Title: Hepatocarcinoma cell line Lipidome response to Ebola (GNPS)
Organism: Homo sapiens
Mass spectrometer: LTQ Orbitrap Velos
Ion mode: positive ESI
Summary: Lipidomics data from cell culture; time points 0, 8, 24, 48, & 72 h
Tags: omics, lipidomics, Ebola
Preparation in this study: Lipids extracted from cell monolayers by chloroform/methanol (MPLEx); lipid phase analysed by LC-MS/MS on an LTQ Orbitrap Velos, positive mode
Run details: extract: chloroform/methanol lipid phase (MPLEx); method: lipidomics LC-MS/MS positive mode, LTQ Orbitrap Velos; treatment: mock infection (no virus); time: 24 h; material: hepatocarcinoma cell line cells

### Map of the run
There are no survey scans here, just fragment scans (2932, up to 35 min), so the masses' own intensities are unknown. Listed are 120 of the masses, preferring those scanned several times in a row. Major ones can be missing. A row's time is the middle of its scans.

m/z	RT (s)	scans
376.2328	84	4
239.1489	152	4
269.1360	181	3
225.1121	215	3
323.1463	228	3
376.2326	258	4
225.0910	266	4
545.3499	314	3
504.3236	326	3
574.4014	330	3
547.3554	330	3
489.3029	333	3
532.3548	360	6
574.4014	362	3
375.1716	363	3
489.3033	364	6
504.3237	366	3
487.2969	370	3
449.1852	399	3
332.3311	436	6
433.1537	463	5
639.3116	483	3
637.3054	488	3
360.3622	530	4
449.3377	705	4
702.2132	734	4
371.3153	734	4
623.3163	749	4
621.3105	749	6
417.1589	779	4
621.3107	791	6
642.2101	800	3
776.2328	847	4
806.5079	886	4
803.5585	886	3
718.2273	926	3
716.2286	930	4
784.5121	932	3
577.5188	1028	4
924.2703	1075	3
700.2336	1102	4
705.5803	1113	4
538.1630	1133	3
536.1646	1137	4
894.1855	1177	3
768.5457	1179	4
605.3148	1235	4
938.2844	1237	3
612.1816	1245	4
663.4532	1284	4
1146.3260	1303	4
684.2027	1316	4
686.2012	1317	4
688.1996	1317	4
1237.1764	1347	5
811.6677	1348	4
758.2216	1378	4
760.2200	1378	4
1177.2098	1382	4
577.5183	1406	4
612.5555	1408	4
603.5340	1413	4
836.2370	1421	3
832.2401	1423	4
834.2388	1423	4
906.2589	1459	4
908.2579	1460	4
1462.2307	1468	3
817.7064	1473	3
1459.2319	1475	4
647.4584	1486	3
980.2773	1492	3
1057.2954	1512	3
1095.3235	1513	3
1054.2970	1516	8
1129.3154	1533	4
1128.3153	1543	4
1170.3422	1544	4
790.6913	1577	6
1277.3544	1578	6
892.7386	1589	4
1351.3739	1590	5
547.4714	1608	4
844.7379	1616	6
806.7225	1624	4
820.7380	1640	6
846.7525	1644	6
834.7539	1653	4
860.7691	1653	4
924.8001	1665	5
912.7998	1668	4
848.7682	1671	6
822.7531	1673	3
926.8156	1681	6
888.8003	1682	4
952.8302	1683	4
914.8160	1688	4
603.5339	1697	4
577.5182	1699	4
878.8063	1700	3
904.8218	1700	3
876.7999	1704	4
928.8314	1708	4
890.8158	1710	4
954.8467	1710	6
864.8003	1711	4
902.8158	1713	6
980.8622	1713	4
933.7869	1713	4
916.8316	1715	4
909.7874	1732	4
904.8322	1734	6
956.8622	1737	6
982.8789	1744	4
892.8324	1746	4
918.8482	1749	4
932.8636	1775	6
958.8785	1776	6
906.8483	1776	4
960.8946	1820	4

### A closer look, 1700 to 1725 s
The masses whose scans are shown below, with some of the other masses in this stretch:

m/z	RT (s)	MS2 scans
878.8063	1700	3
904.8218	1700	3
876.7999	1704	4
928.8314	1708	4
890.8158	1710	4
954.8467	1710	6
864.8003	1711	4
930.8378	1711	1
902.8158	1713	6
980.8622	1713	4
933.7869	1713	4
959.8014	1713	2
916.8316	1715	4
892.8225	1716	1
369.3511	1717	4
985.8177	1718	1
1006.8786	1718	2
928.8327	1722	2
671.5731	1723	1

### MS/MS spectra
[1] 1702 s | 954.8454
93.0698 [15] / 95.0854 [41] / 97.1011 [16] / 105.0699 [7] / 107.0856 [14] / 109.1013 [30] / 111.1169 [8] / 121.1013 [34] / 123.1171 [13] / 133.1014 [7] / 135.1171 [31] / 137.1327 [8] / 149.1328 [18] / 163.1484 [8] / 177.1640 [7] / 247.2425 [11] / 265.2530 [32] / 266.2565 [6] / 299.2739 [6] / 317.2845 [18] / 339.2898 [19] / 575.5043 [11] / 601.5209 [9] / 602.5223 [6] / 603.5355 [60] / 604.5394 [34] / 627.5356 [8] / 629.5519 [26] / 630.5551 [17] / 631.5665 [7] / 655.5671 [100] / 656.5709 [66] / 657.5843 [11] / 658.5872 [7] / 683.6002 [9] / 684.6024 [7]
triacylglycerol; TG 58:5; C61H108O6; [M+NH4]+.
Assigned peaks:
  93.0698 = C7H9+
  95.0854 = C7H11+
  97.1011 = C7H13+
  105.0699 = C8H9+
  107.0856 = C8H11+
  109.1013 = C8H13+
  111.1169 = C8H15+
  121.1013 = C9H13+
  123.1171 = C9H15+
  133.1014 = C10H13+
  135.1171 = C10H15+
  137.1327 = C10H17+
  149.1328 = C11H17+
  163.1484 = C12H19+
  177.1640 = C13H21+
  247.2425 = C18H31+
  265.2530 = C18H33O+
  299.2739 = C22H35+
  317.2845 = C22H37O+
  339.2898 = C21H39O3+
  575.5043 = C37H67O4+
  601.5209 = C39H69O4+
  603.5355 = C39H71O4+
  627.5356 = C41H71O4+
  629.5519 = C41H73O4+
  631.5665 = C41H75O4+
  655.5671 = C43H75O4+
  657.5843 = C43H77O4+
  683.6002 = C45H79O4+

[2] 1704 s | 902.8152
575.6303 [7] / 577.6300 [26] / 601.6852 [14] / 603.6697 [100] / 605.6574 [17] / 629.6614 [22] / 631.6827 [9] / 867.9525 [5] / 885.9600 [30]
Best ion formula, uncertain: C57H108NO6+.
Assigned peaks:
  577.6300 = C40H81O+
  629.6614 = C44H85O+

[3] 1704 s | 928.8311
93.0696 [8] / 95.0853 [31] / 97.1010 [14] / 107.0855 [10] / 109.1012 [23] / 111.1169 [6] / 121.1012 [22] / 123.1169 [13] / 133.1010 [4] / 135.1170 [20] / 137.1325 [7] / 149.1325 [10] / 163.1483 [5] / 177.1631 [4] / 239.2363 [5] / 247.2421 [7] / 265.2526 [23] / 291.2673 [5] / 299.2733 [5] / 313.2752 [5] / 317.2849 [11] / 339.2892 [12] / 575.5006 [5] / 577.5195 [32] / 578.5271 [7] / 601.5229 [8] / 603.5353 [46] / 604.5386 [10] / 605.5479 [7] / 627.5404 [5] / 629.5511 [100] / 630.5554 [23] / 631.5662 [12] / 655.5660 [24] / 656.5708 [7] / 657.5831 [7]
Level 3: TG 56:4 | C59H106O6 | [M+NH4]+. Sum composition; the individual chains are not resolved.
Assigned peaks:
  93.0696 = C7H9+
  95.0853 = C7H11+
  97.1010 = C7H13+
  107.0855 = C8H11+
  109.1012 = C8H13+
  111.1169 = C8H15+
  121.1012 = C9H13+
  123.1169 = C9H15+
  133.1010 = C10H13+
  135.1170 = C10H15+
  137.1325 = C10H17+
  149.1325 = C11H17+
  163.1483 = C12H19+
  177.1631 = C13H21+
  239.2363 = C16H31O+
  247.2421 = C18H31+
  265.2526 = C18H33O+
  299.2733 = C22H35+
  313.2752 = C19H37O3+
  317.2849 = C22H37O+
  339.2892 = C21H39O3+
  577.5195 = C37H69O4+
  603.5353 = C39H71O4+
  629.5511 = C41H73O4+
  631.5662 = C41H75O4+
  655.5660 = C43H75O4+
  657.5831 = C43H77O4+

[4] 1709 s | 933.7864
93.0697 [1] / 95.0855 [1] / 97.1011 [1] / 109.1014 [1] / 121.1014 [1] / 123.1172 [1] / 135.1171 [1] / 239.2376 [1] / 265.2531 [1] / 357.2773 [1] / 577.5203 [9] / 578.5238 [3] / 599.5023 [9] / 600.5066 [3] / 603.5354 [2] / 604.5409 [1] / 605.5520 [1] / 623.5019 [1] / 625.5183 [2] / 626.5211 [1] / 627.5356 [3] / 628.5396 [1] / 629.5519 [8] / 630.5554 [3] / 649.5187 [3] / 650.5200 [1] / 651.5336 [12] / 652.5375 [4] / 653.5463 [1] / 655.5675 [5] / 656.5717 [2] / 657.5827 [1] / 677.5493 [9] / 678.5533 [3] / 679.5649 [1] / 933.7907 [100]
Comes out with scan 3, and the two masses fit one molecule, C59H106O6, as [M+NH4]+ there and [M+Na]+ here. So this ion is probably C59H106NaO6+.
Assigned peaks:
  93.0697 = C7H9+
  95.0855 = C7H11+
  97.1011 = C7H13+
  109.1014 = C8H13+
  121.1014 = C9H13+
  123.1172 = C9H15+
  135.1171 = C10H15+
  239.2376 = C16H31O+
  265.2531 = C18H33O+
  357.2773 = C22H38NaO2+
  577.5203 = C37H69O4+
  603.5354 = C39H71O4+
  605.5520 = C39H73O4+
  627.5356 = C41H71O4+
  629.5519 = C41H73O4+
  649.5187 = C41H70NaO4+
  653.5463 = C41H74NaO4+
  655.5675 = C43H75O4+
  657.5827 = C43H77O4+
  677.5493 = C43H74NaO4+
  933.7907 = C59H106NaO6+ (precursor)

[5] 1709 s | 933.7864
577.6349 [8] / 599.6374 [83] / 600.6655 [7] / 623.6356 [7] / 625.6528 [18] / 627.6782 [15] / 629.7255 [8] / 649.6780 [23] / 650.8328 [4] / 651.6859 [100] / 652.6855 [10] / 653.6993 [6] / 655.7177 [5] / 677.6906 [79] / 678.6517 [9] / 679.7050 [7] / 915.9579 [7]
Appears at about the same time as scan 3, and the two masses fit one molecule, C59H106O6, as [M+NH4]+ there and [M+Na]+ here. That would make the ion C59H106NaO6+.

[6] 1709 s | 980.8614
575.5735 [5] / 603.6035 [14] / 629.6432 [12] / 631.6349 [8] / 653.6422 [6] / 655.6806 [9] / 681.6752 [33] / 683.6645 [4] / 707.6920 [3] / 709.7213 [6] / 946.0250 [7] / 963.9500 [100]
Best ion formula, uncertain: C63H114NO6+. A better scan would help confirm this. Much of the strong signal is not assigned to this ion.

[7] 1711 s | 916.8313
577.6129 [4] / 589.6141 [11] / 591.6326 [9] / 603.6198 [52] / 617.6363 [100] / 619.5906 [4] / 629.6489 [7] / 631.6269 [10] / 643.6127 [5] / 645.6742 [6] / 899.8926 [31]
Best ion formula, uncertain: C58H110NO6+.

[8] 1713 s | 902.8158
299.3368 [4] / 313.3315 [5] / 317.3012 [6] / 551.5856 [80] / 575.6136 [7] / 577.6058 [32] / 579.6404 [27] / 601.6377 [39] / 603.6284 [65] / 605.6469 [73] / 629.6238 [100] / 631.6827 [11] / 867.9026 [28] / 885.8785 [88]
Composition C57H108NO6+; not identified further.

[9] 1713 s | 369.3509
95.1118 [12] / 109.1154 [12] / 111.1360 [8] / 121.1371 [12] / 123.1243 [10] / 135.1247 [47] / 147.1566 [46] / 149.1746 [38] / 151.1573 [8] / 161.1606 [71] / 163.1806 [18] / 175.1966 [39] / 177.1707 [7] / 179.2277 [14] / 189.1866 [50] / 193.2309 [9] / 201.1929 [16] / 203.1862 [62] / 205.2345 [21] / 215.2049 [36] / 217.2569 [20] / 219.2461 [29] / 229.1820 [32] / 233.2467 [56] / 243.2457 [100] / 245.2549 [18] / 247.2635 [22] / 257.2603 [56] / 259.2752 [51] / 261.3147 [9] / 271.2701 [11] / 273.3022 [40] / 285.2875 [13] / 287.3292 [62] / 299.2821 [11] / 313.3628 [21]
Composition C27H45+; not identified further. A better scan would help confirm this. Much of the strong signal is not assigned to this ion.

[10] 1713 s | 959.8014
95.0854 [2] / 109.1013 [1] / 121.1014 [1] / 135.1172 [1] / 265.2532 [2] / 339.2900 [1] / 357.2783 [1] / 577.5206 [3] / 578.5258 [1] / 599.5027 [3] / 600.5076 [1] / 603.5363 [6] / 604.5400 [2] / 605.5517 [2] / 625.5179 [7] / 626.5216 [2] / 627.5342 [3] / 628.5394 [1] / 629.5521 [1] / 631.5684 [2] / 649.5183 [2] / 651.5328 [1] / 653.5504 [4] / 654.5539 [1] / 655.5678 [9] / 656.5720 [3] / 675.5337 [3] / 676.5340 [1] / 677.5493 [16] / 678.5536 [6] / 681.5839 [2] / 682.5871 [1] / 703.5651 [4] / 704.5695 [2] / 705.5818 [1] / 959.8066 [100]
Elutes with scan 1, and together they fit one molecule, C61H108O6, as [M+NH4]+ there and [M+Na]+ here. That would make the ion C61H108NaO6+.
Assigned peaks:
  95.0854 = C7H11+
  109.1013 = C8H13+
  121.1014 = C9H13+
  135.1172 = C10H15+
  265.2532 = C18H33O+
  339.2900 = C21H39O3+
  357.2783 = C24H37O2+
  577.5206 = C37H69O4+
  603.5363 = C39H71O4+
  605.5517 = C39H73O4+
  629.5521 = C41H73O4+
  631.5684 = C41H75O4+
  651.5328 = C41H72NaO4+
  655.5678 = C43H75O4+
  675.5337 = C43H72NaO4+
  681.5839 = C45H77O4+
  703.5651 = C45H76NaO4+
  959.8066 = C61H108NaO6+ (precursor)

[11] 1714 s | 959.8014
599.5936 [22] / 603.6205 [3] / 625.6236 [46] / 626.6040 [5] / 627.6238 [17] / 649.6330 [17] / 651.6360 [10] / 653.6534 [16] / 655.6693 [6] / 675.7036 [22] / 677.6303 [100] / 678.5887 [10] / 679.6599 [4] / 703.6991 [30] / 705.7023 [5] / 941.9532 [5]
Comes out with scan 1, and the two masses fit one molecule, C61H108O6, as [M+NH4]+ there and [M+Na]+ here. That would make the ion C61H108NaO6+.

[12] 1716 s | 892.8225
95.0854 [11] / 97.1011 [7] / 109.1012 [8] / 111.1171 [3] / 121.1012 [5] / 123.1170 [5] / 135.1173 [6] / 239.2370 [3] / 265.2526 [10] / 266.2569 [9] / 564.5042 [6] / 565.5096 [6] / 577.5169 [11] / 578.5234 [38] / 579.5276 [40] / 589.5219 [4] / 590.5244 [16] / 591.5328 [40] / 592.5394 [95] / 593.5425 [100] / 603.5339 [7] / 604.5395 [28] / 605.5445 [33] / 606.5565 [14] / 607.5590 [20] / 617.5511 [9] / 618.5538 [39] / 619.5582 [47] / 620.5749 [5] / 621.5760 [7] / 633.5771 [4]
Best ion formula, uncertain: C56H108NO6+. What was isolated is the M+2 isotope of that ion.

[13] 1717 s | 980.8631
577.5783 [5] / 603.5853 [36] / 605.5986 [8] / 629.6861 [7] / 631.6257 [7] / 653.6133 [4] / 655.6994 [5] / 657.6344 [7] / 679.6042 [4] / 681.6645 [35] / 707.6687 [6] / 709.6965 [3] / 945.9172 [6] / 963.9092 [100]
Best ion formula, uncertain: C63H114NO6+. Much of the strong signal is not assigned to this ion.

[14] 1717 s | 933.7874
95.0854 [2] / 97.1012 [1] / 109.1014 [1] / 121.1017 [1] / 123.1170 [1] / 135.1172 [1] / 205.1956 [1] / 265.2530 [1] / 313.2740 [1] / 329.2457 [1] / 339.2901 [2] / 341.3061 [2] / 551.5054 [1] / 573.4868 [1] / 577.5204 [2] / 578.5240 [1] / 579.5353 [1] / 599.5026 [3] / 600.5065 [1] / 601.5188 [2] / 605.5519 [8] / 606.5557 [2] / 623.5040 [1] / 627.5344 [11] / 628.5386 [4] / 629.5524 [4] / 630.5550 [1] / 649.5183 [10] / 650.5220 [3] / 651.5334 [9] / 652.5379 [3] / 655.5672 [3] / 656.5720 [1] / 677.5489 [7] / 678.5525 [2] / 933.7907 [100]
This mass peaks at the same time as that of scan 3, and the two masses fit one molecule, C59H106O6, as [M+NH4]+ there and [M+Na]+ here. So this ion is probably C59H106NaO6+.
Assigned peaks:
  95.0854 = C7H11+
  97.1012 = C7H13+
  109.1014 = C8H13+
  121.1017 = C9H13+
  123.1170 = C9H15+
  135.1172 = C10H15+
  205.1956 = C15H25+
  265.2530 = C18H33O+
  313.2740 = C19H37O3+
  329.2457 = C20H34NaO2+
  339.2901 = C21H39O3+
  341.3061 = C21H41O3+
  551.5054 = C35H67O4+
  577.5204 = C37H69O4+
  579.5353 = C37H71O4+
  605.5519 = C39H73O4+
  629.5524 = C41H73O4+
  649.5183 = C41H70NaO4+
  655.5672 = C43H75O4+
  677.5489 = C43H74NaO4+
  933.7907 = C59H106NaO6+ (precursor)

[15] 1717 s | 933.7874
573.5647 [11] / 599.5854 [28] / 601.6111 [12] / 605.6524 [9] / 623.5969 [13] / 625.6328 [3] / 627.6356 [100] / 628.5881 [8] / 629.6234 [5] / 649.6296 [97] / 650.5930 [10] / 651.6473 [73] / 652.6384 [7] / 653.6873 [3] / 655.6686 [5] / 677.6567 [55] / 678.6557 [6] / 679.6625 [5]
This mass peaks at the same time as that of scan 3, and together they fit one molecule, C59H106O6, as [M+NH4]+ there and [M+Na]+ here. So this ion is probably C59H106NaO6+.

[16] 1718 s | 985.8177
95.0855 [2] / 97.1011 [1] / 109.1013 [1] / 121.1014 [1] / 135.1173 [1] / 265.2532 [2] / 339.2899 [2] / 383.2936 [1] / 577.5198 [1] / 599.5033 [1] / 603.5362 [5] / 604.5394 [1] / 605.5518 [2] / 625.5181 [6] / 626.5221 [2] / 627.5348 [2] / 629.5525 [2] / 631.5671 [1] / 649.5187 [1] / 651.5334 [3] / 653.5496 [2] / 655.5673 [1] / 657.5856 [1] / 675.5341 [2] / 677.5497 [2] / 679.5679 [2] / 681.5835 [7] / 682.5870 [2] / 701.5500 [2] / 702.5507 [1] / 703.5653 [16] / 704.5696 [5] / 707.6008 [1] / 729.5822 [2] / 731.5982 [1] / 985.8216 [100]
Likely formula C63H110O6 ([M+Na]+, ion C63H110NaO6+).
Assigned peaks:
  95.0855 = C7H11+
  97.1011 = C7H13+
  109.1013 = C8H13+
  121.1014 = C9H13+
  135.1173 = C10H15+
  265.2532 = C18H33O+
  339.2899 = C21H39O3+
  577.5198 = C37H69O4+
  603.5362 = C39H71O4+
  605.5518 = C39H73O4+
  629.5525 = C41H73O4+
  631.5671 = C41H75O4+
  655.5673 = C43H75O4+
  679.5679 = C45H75O4+
  681.5835 = C45H77O4+
  701.5500 = C45H74NaO4+
  707.6008 = C47H79O4+
  729.5822 = C47H78NaO4+
  985.8216 = C63H110NaO6+ (precursor)

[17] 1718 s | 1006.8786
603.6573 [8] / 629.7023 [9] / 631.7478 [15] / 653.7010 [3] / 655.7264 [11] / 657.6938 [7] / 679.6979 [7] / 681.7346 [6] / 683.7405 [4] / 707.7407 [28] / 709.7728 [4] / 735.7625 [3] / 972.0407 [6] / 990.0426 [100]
Best ion formula, uncertain: C65H116NO6+. Much of the strong signal is not assigned to this ion.

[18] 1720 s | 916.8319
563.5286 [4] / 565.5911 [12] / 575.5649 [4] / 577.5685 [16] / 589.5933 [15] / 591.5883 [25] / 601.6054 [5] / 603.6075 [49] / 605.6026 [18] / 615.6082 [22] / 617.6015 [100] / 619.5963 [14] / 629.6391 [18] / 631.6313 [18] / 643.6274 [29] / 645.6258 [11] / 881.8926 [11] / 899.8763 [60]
Best ion formula, uncertain: C58H110NO6+.

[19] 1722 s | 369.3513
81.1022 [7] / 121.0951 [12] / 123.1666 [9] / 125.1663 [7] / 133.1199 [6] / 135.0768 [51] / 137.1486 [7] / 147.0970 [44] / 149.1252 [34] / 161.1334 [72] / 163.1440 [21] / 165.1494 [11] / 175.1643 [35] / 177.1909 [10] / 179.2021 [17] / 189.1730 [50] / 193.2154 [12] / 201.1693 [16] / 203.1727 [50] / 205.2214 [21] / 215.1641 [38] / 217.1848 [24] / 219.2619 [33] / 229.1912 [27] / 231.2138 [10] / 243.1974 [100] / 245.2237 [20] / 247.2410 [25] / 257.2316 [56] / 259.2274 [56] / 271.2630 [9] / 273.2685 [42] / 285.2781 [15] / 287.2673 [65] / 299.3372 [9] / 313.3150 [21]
Best ion formula, uncertain: C27H45+. A better scan would help confirm this. Much of the strong signal is not assigned to this ion.

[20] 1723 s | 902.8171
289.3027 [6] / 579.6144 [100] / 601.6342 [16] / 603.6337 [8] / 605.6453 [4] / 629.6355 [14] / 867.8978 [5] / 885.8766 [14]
Best ion formula, uncertain: C57H108NO6+.

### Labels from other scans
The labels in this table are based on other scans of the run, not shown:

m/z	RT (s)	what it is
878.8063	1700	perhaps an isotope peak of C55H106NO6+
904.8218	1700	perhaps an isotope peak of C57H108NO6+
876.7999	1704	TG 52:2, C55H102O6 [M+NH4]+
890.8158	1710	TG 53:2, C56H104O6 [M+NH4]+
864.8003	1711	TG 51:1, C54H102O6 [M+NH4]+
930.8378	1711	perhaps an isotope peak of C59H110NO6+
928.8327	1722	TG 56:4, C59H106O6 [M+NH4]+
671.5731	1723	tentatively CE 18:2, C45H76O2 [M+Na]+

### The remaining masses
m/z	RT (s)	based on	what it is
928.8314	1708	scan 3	TG 56:4, C59H106O6 [M+NH4]+
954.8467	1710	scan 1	TG 58:5, C61H108O6 [M+NH4]+
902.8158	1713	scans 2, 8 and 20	tentatively C57H108NO6+
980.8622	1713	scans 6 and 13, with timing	probably [M+NH4]+ of the molecule that gives 985.8177 (C63H110O6)
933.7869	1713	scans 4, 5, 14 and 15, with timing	probably [M+Na]+ of the molecule that gives 928.8314 (TG 56:4)
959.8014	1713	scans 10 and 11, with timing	probably [M+Na]+ of the molecule that gives 954.8467 (TG 58:5)
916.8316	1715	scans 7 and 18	tentatively C58H110NO6+
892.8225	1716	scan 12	perhaps an isotope peak of C56H108NO6+
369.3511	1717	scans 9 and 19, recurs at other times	probably C27H45+ (the spectrum may be mixed) (perhaps background, or a peak's tail)
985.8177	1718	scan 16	probably C63H110O6 [M+Na]+
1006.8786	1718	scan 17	tentatively C65H116NO6+ (the spectrum may be mixed)

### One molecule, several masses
- At 1708 s, 2 masses probably come from one molecule, TG 56:4 (C59H106O6): 928.8314 [M+NH4]+ and 933.7869 [M+Na]+.
- At 1710 s, 2 masses probably come from one molecule, TG 58:5 (C61H108O6): 954.8467 [M+NH4]+ and 959.8014 [M+Na]+.
- At 1718 s, 2 masses probably come from one molecule, C63H110O6: 985.8177 [M+Na]+ and 980.8622 [M+NH4]+.